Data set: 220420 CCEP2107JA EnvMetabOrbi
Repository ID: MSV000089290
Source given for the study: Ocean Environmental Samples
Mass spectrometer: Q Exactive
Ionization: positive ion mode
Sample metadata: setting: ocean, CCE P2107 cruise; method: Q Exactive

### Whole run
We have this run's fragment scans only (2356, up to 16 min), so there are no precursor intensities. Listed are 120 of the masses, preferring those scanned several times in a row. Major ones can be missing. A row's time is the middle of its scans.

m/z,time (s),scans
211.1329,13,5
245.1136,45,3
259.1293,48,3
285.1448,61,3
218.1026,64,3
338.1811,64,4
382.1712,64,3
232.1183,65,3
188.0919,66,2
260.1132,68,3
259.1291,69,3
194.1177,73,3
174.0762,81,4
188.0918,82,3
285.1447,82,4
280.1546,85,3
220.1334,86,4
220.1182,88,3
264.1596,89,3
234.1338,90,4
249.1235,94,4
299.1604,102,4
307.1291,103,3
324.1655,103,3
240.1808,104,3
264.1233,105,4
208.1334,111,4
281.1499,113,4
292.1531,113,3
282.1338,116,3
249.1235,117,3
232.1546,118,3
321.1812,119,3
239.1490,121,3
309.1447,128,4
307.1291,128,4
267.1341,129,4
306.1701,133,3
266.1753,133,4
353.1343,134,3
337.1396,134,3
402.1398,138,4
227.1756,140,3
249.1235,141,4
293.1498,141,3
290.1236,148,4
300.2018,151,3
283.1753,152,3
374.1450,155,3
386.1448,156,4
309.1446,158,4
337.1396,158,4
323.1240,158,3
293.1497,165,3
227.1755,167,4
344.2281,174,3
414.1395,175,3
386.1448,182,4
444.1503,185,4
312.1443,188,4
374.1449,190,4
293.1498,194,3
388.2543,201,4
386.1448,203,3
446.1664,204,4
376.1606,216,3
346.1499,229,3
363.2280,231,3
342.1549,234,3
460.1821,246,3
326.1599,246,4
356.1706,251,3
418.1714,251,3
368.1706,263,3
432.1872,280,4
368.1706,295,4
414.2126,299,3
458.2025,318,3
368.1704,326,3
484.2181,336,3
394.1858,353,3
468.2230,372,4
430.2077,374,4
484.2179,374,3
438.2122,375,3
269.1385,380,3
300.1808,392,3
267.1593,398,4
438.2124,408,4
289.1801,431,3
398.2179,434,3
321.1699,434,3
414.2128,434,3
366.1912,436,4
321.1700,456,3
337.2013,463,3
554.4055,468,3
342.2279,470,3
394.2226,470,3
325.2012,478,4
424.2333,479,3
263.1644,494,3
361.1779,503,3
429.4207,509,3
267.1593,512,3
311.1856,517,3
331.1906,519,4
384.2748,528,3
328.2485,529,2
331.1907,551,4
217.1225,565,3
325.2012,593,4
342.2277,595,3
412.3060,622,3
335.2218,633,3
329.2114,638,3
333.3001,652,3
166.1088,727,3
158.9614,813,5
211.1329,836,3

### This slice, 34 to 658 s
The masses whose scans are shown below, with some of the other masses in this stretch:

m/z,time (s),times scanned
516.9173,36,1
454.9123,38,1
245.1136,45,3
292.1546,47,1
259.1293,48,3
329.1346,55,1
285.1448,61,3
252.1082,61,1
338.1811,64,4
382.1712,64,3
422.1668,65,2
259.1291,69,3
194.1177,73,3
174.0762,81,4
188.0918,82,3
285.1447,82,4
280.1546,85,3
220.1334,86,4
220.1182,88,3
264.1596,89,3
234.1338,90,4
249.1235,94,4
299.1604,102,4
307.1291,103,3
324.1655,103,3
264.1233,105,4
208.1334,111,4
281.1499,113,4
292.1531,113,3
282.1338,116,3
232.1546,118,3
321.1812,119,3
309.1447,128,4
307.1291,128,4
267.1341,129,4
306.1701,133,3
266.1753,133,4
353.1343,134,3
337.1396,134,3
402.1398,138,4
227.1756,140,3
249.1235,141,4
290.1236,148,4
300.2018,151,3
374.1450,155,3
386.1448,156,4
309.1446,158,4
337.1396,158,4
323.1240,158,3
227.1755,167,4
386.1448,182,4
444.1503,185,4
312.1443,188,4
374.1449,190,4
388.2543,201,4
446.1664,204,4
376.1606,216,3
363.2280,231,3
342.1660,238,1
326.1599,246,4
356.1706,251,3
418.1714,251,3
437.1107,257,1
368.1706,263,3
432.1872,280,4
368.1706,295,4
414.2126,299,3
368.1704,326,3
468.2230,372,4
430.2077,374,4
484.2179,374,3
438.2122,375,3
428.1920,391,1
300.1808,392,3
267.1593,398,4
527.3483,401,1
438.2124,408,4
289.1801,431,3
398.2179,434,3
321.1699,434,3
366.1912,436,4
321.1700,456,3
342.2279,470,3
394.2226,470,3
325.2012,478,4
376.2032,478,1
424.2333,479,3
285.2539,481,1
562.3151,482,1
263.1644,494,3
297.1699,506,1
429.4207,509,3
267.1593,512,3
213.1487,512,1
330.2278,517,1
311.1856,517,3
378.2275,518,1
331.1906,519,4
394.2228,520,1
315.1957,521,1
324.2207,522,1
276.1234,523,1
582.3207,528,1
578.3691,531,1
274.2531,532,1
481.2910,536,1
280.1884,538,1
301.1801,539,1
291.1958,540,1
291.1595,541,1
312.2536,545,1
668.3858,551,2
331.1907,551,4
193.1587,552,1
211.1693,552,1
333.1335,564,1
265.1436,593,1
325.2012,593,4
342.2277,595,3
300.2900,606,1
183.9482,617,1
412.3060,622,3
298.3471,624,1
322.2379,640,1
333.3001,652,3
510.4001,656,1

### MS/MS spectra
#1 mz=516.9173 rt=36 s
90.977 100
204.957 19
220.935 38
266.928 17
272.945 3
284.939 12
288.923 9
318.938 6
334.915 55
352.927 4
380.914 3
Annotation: Likely inorganic or metal-containing ion.

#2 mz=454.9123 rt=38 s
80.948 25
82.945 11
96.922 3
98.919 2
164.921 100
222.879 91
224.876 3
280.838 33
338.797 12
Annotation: Likely inorganic or metal-containing ion.

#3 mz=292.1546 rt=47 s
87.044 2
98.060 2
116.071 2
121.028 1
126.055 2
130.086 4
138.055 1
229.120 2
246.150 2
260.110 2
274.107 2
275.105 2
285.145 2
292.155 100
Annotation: The ion is C16H22NO4+.

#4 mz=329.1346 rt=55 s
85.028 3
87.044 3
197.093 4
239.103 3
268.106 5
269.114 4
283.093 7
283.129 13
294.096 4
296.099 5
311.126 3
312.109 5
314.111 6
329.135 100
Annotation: C14H21N2O7+; most likely C14H20N2O7 as [M+H]+. No structure assigned.
Chance of each structure for C14H20N2O7 [M+H]+: CC=C(NC1=C(OC)C(=NCC(=O)O)CC(O)(CO)C1)C(=O)O: 0.35; COC1=C(NCC(=O)O)CC(=CO)C=C1NC(C(=O)O)C(C)O: 0.07; none of these: 0.58

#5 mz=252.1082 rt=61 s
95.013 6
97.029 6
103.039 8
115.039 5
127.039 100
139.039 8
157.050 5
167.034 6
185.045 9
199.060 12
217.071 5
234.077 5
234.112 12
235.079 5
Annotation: C9H18NO7+; most likely C9H14O7 as [M+NH4]+. No structure assigned.
Chance of each structure for C9H14O7 [M+NH4]+: COC(=O)C1OCOC2C(CO)OCOC12: 0.10; none of these: 0.90

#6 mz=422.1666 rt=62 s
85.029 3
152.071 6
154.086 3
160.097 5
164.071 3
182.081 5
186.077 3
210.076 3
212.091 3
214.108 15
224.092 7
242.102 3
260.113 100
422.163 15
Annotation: C17H28NO11+; most likely C17H27NO11 as [M+H]+. No structure assigned.

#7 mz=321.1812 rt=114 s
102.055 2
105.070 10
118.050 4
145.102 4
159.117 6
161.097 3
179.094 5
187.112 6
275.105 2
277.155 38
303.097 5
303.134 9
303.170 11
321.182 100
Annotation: Ion formula probably C17H25N2O4+.

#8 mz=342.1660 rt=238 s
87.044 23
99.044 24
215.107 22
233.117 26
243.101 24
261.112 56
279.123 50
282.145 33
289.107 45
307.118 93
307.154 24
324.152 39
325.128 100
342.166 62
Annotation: Losses from the precursor: C2H4O2 to 282.145. Fragments with one fitting formula: 99.044 C5H7O2+, 87.044 C4H7O2+.

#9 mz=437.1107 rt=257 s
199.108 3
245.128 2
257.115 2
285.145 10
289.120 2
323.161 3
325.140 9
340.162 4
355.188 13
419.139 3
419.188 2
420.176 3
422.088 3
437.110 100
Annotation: No confident match or formula.

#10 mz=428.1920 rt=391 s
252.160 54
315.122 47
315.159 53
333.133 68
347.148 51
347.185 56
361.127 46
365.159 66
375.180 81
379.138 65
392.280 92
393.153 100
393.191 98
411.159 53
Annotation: The ion is C20H30NO9+.

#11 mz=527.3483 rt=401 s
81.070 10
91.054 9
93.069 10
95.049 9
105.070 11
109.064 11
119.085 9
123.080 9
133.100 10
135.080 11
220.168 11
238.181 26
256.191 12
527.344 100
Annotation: Fragments with one fitting formula: 105.070 C8H9+, 95.049 C6H7O+, 93.069 C7H9+, 91.054 C7H7+, 81.070 C6H9+. Possible markers: 91.054 (benzyl or tropylium).

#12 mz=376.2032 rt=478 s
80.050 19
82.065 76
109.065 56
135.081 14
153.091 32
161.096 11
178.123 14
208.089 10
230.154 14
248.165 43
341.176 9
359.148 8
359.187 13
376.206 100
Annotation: Candidate ion formulas, none certain: C22H31ClNO2+, score 0.14. Fragments with one fitting formula: 153.091 C9H13O2+, 135.081 C9H11O+, 109.065 C7H9O+, 82.065 C5H8N+, 80.050 C5H6N+.

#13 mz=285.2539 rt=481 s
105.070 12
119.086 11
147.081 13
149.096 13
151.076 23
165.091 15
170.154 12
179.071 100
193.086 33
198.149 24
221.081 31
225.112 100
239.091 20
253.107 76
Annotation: Ion formula probably C16H33N2O2+. A better scan would help confirm this. Some main peaks are unassigned, so the spectrum may be mixed.

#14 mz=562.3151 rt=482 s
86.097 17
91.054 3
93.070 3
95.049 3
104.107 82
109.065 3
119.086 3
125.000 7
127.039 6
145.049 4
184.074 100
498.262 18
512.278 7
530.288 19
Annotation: Candidate ion formulas, none certain: C27H49NO9P+, score 0.31. Losses from the precursor: CH4O to 530.288. Fragments with one fitting formula: 127.039 C6H7O3+, 104.107 C5H14NO+, 86.097 C5H12N+. Possible markers: 104.107 (choline).

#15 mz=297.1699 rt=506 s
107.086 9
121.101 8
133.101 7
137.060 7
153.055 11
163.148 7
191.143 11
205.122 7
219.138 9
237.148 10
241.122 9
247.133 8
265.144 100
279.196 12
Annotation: C16H25O5+; most likely C16H24O5 as [M+H]+. No structure assigned.
Chance of each structure for C16H24O5 [M+H]+: COC1CC(=O)C(C)CCC2C(C)C(=O)OC2C2OC12C: 0.06; 7-O-Methylpseudomajucin, COC12CC34CC(=O)OC3(CC(O)C4C)C(C)(CO1)C2C: 0.04; none of these: 0.90

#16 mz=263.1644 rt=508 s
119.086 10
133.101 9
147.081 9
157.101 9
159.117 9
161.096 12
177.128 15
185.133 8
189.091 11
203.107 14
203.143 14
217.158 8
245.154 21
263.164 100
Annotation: Level 3: related to the [M+H]+ ion of parthenolide, C=C1C(=O)OC2C1CCC(C)=CCCC1(C)OC21, with +CH2 (+14.0157 Da). So [M+H]+ of C16H22O3. The scaffold is a hypothesis.

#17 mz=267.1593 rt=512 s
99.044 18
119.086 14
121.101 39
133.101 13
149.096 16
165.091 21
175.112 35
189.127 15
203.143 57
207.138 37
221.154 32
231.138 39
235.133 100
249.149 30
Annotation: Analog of Psilostachyin B (C=C1C(=O)OC2C1CCC(C)=C1CCC(=O)OC12C); mass difference +4.0313, +H4. That gives C15H22O4 ([M+H]+). The formula is firmer than the structure.

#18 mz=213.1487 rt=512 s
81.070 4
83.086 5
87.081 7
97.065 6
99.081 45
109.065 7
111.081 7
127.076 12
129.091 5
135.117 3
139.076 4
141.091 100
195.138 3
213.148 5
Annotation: The ion is C12H21O3+.

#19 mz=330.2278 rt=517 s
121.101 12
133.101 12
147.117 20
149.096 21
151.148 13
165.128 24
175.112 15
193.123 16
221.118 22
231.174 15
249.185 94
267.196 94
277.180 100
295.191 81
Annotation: The ion is C17H32NO5+.

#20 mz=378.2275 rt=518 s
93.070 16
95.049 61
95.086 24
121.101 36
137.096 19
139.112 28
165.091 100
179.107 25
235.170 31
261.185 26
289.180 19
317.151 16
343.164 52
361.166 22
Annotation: C21H32NO5+; most likely C21H28O5 as [M+NH4]+. No structure assigned.

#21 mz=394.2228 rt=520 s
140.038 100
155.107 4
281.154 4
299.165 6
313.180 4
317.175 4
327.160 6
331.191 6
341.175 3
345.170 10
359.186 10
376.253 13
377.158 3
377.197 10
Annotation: C21H32NO6+; most likely C21H28O6 as [M+NH4]+. No structure assigned. Some main peaks are unassigned, so the spectrum may be mixed.

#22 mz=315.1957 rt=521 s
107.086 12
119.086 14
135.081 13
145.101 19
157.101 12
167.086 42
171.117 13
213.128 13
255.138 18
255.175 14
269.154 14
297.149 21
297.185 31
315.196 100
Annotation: The ion is C20H27O3+.
Chance of each structure for C20H26O3 [M+H]+: 4-Oxoretinoic acid, CC(C=CC1=C(C)C(=O)CCC1(C)C)=CC=CC(C)=CC(=O)O: 0.45; none of these: 0.55

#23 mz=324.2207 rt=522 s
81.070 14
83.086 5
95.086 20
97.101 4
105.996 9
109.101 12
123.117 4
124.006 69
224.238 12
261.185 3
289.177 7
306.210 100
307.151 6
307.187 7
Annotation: C15H34NO4S+; most likely C15H33NO4S as [M+H]+. No structure assigned.
Chance of each structure for C15H33NO4S [M+H]+: CCCCCCCCCCCCC(O)C(N)CS(=O)(=O)O (in silico): 0.13; CC(C)CCCCCCCCCC(O)C(N)CS(=O)(=O)O (in silico): 0.03; none of these: 0.84

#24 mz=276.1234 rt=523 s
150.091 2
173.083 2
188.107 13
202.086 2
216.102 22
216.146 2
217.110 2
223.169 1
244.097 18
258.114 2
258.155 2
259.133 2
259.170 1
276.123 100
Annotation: The ion is C15H18NO4+.

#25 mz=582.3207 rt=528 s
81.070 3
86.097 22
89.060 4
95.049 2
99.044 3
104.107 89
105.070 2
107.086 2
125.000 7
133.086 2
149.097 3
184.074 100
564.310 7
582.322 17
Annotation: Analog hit: LPC 22:6 | [M+H]+ | delta +13.9793 | +O -H2. Formula C30H48NO8P, [M+H]+. Likely change: CH2 oxidized to a carbonyl. The link is tentative.

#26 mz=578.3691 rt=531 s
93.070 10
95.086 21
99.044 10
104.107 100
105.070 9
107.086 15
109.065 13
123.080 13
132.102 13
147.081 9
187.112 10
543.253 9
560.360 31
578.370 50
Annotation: Ion formula probably C32H52NO8+.

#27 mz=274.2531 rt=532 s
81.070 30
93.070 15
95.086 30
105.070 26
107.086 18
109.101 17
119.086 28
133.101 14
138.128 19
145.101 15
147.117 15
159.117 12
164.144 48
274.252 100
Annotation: The ion is C19H32N+.

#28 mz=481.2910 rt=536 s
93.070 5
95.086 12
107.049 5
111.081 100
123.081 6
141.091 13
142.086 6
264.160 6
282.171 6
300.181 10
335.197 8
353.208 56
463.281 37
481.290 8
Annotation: Ion formula probably C25H41N2O7+.

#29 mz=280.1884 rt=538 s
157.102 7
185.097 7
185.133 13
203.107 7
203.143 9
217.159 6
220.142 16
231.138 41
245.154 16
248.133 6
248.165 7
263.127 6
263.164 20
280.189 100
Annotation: The ion is C14H27NNaO3+. Another ion of the same compound would help confirm this.

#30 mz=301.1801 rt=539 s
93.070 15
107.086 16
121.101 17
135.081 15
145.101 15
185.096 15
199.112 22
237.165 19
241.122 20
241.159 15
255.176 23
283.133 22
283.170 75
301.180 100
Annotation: The ion is C19H25O3+.

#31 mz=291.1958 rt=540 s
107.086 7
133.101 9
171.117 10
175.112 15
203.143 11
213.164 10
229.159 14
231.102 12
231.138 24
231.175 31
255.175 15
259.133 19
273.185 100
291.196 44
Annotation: Level 3: related to the [M+H]+ ion of androstanedione, CC12CCC3C(CCC4CC(=O)CCC43C)C1CCC2=O, with +O -CH2 (+1.9793 Da). So [M+H]+ of C18H26O3. The link is tentative.

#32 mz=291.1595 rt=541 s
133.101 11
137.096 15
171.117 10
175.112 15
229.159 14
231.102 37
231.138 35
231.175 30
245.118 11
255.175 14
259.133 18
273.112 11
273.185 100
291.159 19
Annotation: The ion is C17H23O4+.

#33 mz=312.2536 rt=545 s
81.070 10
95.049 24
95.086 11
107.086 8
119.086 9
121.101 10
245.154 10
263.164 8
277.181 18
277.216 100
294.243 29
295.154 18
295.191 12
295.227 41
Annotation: The ion is C18H34NO3+.

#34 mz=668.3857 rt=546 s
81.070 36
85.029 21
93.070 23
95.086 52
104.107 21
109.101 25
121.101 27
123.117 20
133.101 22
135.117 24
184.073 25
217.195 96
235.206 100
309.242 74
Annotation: The ion is C31H58NO14+.

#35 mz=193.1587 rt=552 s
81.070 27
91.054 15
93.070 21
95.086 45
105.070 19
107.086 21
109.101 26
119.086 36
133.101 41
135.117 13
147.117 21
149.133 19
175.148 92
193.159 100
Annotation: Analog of b-Caryophyllene oxide (C=C1CCC2OC2(C)CCC2C1CC2(C)C); mass difference -28.0313, -C2H4. So [M+H]+ of C13H20O. The link is tentative.

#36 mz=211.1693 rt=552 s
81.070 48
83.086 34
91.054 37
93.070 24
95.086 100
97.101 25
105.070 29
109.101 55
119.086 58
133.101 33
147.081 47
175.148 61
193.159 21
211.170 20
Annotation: The ion is C13H23O2+.

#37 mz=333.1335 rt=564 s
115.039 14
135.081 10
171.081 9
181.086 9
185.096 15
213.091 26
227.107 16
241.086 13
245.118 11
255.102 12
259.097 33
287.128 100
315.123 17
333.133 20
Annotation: C18H21O6+; most likely C18H20O6 as [M+H]+. No structure assigned.

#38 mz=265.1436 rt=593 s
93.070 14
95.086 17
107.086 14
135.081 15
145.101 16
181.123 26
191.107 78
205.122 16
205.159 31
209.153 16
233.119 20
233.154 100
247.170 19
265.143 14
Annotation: The ion is C15H21O4+.

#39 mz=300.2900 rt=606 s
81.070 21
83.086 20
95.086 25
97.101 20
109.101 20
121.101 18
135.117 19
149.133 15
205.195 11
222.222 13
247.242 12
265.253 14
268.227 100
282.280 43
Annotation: The ion is C18H38NO2+.

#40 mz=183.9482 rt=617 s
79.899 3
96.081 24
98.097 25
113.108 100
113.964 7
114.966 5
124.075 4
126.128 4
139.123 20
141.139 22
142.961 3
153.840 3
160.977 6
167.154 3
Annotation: Unknown.

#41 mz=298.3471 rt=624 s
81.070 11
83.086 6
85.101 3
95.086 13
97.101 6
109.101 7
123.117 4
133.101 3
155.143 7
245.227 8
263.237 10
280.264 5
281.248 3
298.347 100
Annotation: Ion formula probably C20H44N+.

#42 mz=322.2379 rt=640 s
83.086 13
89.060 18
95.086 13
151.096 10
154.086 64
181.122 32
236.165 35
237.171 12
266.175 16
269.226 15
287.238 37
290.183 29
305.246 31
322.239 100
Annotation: Ion formula probably C19H32NO3+.

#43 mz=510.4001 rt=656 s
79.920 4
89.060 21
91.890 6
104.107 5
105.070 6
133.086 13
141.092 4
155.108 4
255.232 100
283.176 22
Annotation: Tentatively CCCCCCCCCCCCCC(=O)OCCOCCOCCOCCOCCOCCO or a related isomer (C26H52O8, [M+NH4]+).

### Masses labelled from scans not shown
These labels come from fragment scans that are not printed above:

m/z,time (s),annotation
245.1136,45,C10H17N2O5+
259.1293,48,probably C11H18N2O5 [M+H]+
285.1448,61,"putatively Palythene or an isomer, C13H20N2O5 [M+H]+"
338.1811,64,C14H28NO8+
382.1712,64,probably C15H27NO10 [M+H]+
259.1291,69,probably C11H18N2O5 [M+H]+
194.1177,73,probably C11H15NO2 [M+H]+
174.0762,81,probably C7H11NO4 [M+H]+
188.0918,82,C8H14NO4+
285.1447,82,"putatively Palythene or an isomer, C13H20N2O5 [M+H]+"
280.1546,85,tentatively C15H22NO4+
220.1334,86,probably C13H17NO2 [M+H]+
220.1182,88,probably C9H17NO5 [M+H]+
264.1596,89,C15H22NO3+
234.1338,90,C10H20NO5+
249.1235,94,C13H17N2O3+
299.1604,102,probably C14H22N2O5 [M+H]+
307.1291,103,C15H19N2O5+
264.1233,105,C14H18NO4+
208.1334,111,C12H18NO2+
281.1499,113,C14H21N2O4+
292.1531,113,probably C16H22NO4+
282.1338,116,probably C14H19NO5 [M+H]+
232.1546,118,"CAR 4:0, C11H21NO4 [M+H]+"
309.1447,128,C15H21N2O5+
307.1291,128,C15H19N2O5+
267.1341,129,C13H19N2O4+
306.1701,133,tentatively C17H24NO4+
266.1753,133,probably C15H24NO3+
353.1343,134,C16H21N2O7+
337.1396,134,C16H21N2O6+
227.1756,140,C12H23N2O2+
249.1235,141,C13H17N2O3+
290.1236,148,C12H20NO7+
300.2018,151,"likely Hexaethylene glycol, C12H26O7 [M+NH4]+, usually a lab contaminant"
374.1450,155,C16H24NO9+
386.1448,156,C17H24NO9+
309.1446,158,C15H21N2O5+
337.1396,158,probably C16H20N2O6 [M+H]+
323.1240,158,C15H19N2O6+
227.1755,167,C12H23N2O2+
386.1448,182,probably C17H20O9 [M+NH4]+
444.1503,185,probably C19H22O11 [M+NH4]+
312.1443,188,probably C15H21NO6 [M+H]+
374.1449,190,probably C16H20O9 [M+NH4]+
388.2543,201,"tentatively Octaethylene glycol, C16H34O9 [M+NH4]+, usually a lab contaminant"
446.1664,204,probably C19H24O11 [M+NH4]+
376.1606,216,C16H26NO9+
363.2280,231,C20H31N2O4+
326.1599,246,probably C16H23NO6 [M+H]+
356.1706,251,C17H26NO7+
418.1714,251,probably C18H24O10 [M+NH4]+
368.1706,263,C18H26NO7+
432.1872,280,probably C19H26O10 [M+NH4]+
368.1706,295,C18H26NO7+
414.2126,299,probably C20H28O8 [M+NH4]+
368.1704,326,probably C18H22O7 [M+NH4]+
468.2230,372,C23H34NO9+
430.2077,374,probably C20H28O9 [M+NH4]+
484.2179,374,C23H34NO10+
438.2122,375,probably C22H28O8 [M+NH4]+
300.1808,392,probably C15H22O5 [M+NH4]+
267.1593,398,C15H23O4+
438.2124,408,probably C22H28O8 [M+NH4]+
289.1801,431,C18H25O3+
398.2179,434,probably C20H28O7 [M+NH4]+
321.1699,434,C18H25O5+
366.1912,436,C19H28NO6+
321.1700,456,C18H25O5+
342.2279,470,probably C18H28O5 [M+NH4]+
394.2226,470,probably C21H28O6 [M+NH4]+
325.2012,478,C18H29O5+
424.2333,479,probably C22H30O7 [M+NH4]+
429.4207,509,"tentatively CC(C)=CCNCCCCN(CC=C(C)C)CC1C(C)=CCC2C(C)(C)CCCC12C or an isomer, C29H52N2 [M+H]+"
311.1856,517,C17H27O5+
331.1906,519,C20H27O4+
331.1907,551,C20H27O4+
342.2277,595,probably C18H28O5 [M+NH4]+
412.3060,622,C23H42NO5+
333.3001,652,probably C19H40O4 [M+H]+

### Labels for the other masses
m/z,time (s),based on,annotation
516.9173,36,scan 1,probably an inorganic or metal-containing ion
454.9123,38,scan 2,probably an inorganic or metal-containing ion
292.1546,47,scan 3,C16H22NO4+
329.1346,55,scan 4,probably C14H20N2O7 [M+H]+
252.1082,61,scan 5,probably C9H14O7 [M+NH4]+
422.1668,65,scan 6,probably C17H27NO11 [M+H]+
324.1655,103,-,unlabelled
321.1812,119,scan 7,tentatively C17H25N2O4+
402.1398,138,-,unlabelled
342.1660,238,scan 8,unlabelled
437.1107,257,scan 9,unlabelled
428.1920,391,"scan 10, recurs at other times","probably C20H30NO9+ (perhaps background, or a peak's tail)"
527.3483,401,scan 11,unlabelled
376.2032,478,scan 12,unlabelled
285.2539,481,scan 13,tentatively C16H33N2O2+ (the spectrum may be mixed)
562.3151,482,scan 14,unlabelled
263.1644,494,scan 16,probably C16H22O3 [M+H]+
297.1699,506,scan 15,probably C16H24O5 [M+H]+
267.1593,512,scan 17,probably C15H22O4 [M+H]+
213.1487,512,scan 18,C12H21O3+
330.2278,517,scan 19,C17H32NO5+
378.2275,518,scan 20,probably C21H28O5 [M+NH4]+
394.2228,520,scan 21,probably C21H28O6 [M+NH4]+ (the spectrum may be mixed)
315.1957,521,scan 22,C20H27O3+
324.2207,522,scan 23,probably C15H33NO4S [M+H]+
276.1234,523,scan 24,C15H18NO4+
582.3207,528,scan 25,probably C30H48NO8P [M+H]+
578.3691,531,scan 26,tentatively C32H52NO8+
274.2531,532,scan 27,C19H32N+
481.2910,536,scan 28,tentatively C25H41N2O7+
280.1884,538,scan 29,probably C14H27NNaO3+
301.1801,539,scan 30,C19H25O3+
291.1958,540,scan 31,probably C18H26O3 [M+H]+
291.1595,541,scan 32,C17H23O4+
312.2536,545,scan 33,C18H34NO3+
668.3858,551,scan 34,C31H58NO14+
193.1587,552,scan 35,probably C13H20O [M+H]+
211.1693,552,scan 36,C13H23O2+
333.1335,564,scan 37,probably C18H20O6 [M+H]+
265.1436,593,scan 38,C15H21O4+
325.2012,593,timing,probably [M+H]+ of the molecule that gives 342.2277 (C18H28O5)
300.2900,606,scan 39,C18H38NO2+
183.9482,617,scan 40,unlabelled
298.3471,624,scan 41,tentatively C20H44N+
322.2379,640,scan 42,tentatively C19H32NO3+
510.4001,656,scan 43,"tentatively CCCCCCCCCCCCCC(=O)OCCOCCOCCOCCOCCOCCO or an isomer, C26H52O8 [M+NH4]+, usually a lab contaminant"

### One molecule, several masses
- At 595 s, 2 masses probably come from one molecule, C18H28O5: 342.2277 [M+NH4]+ and 325.2012 [M+H]+.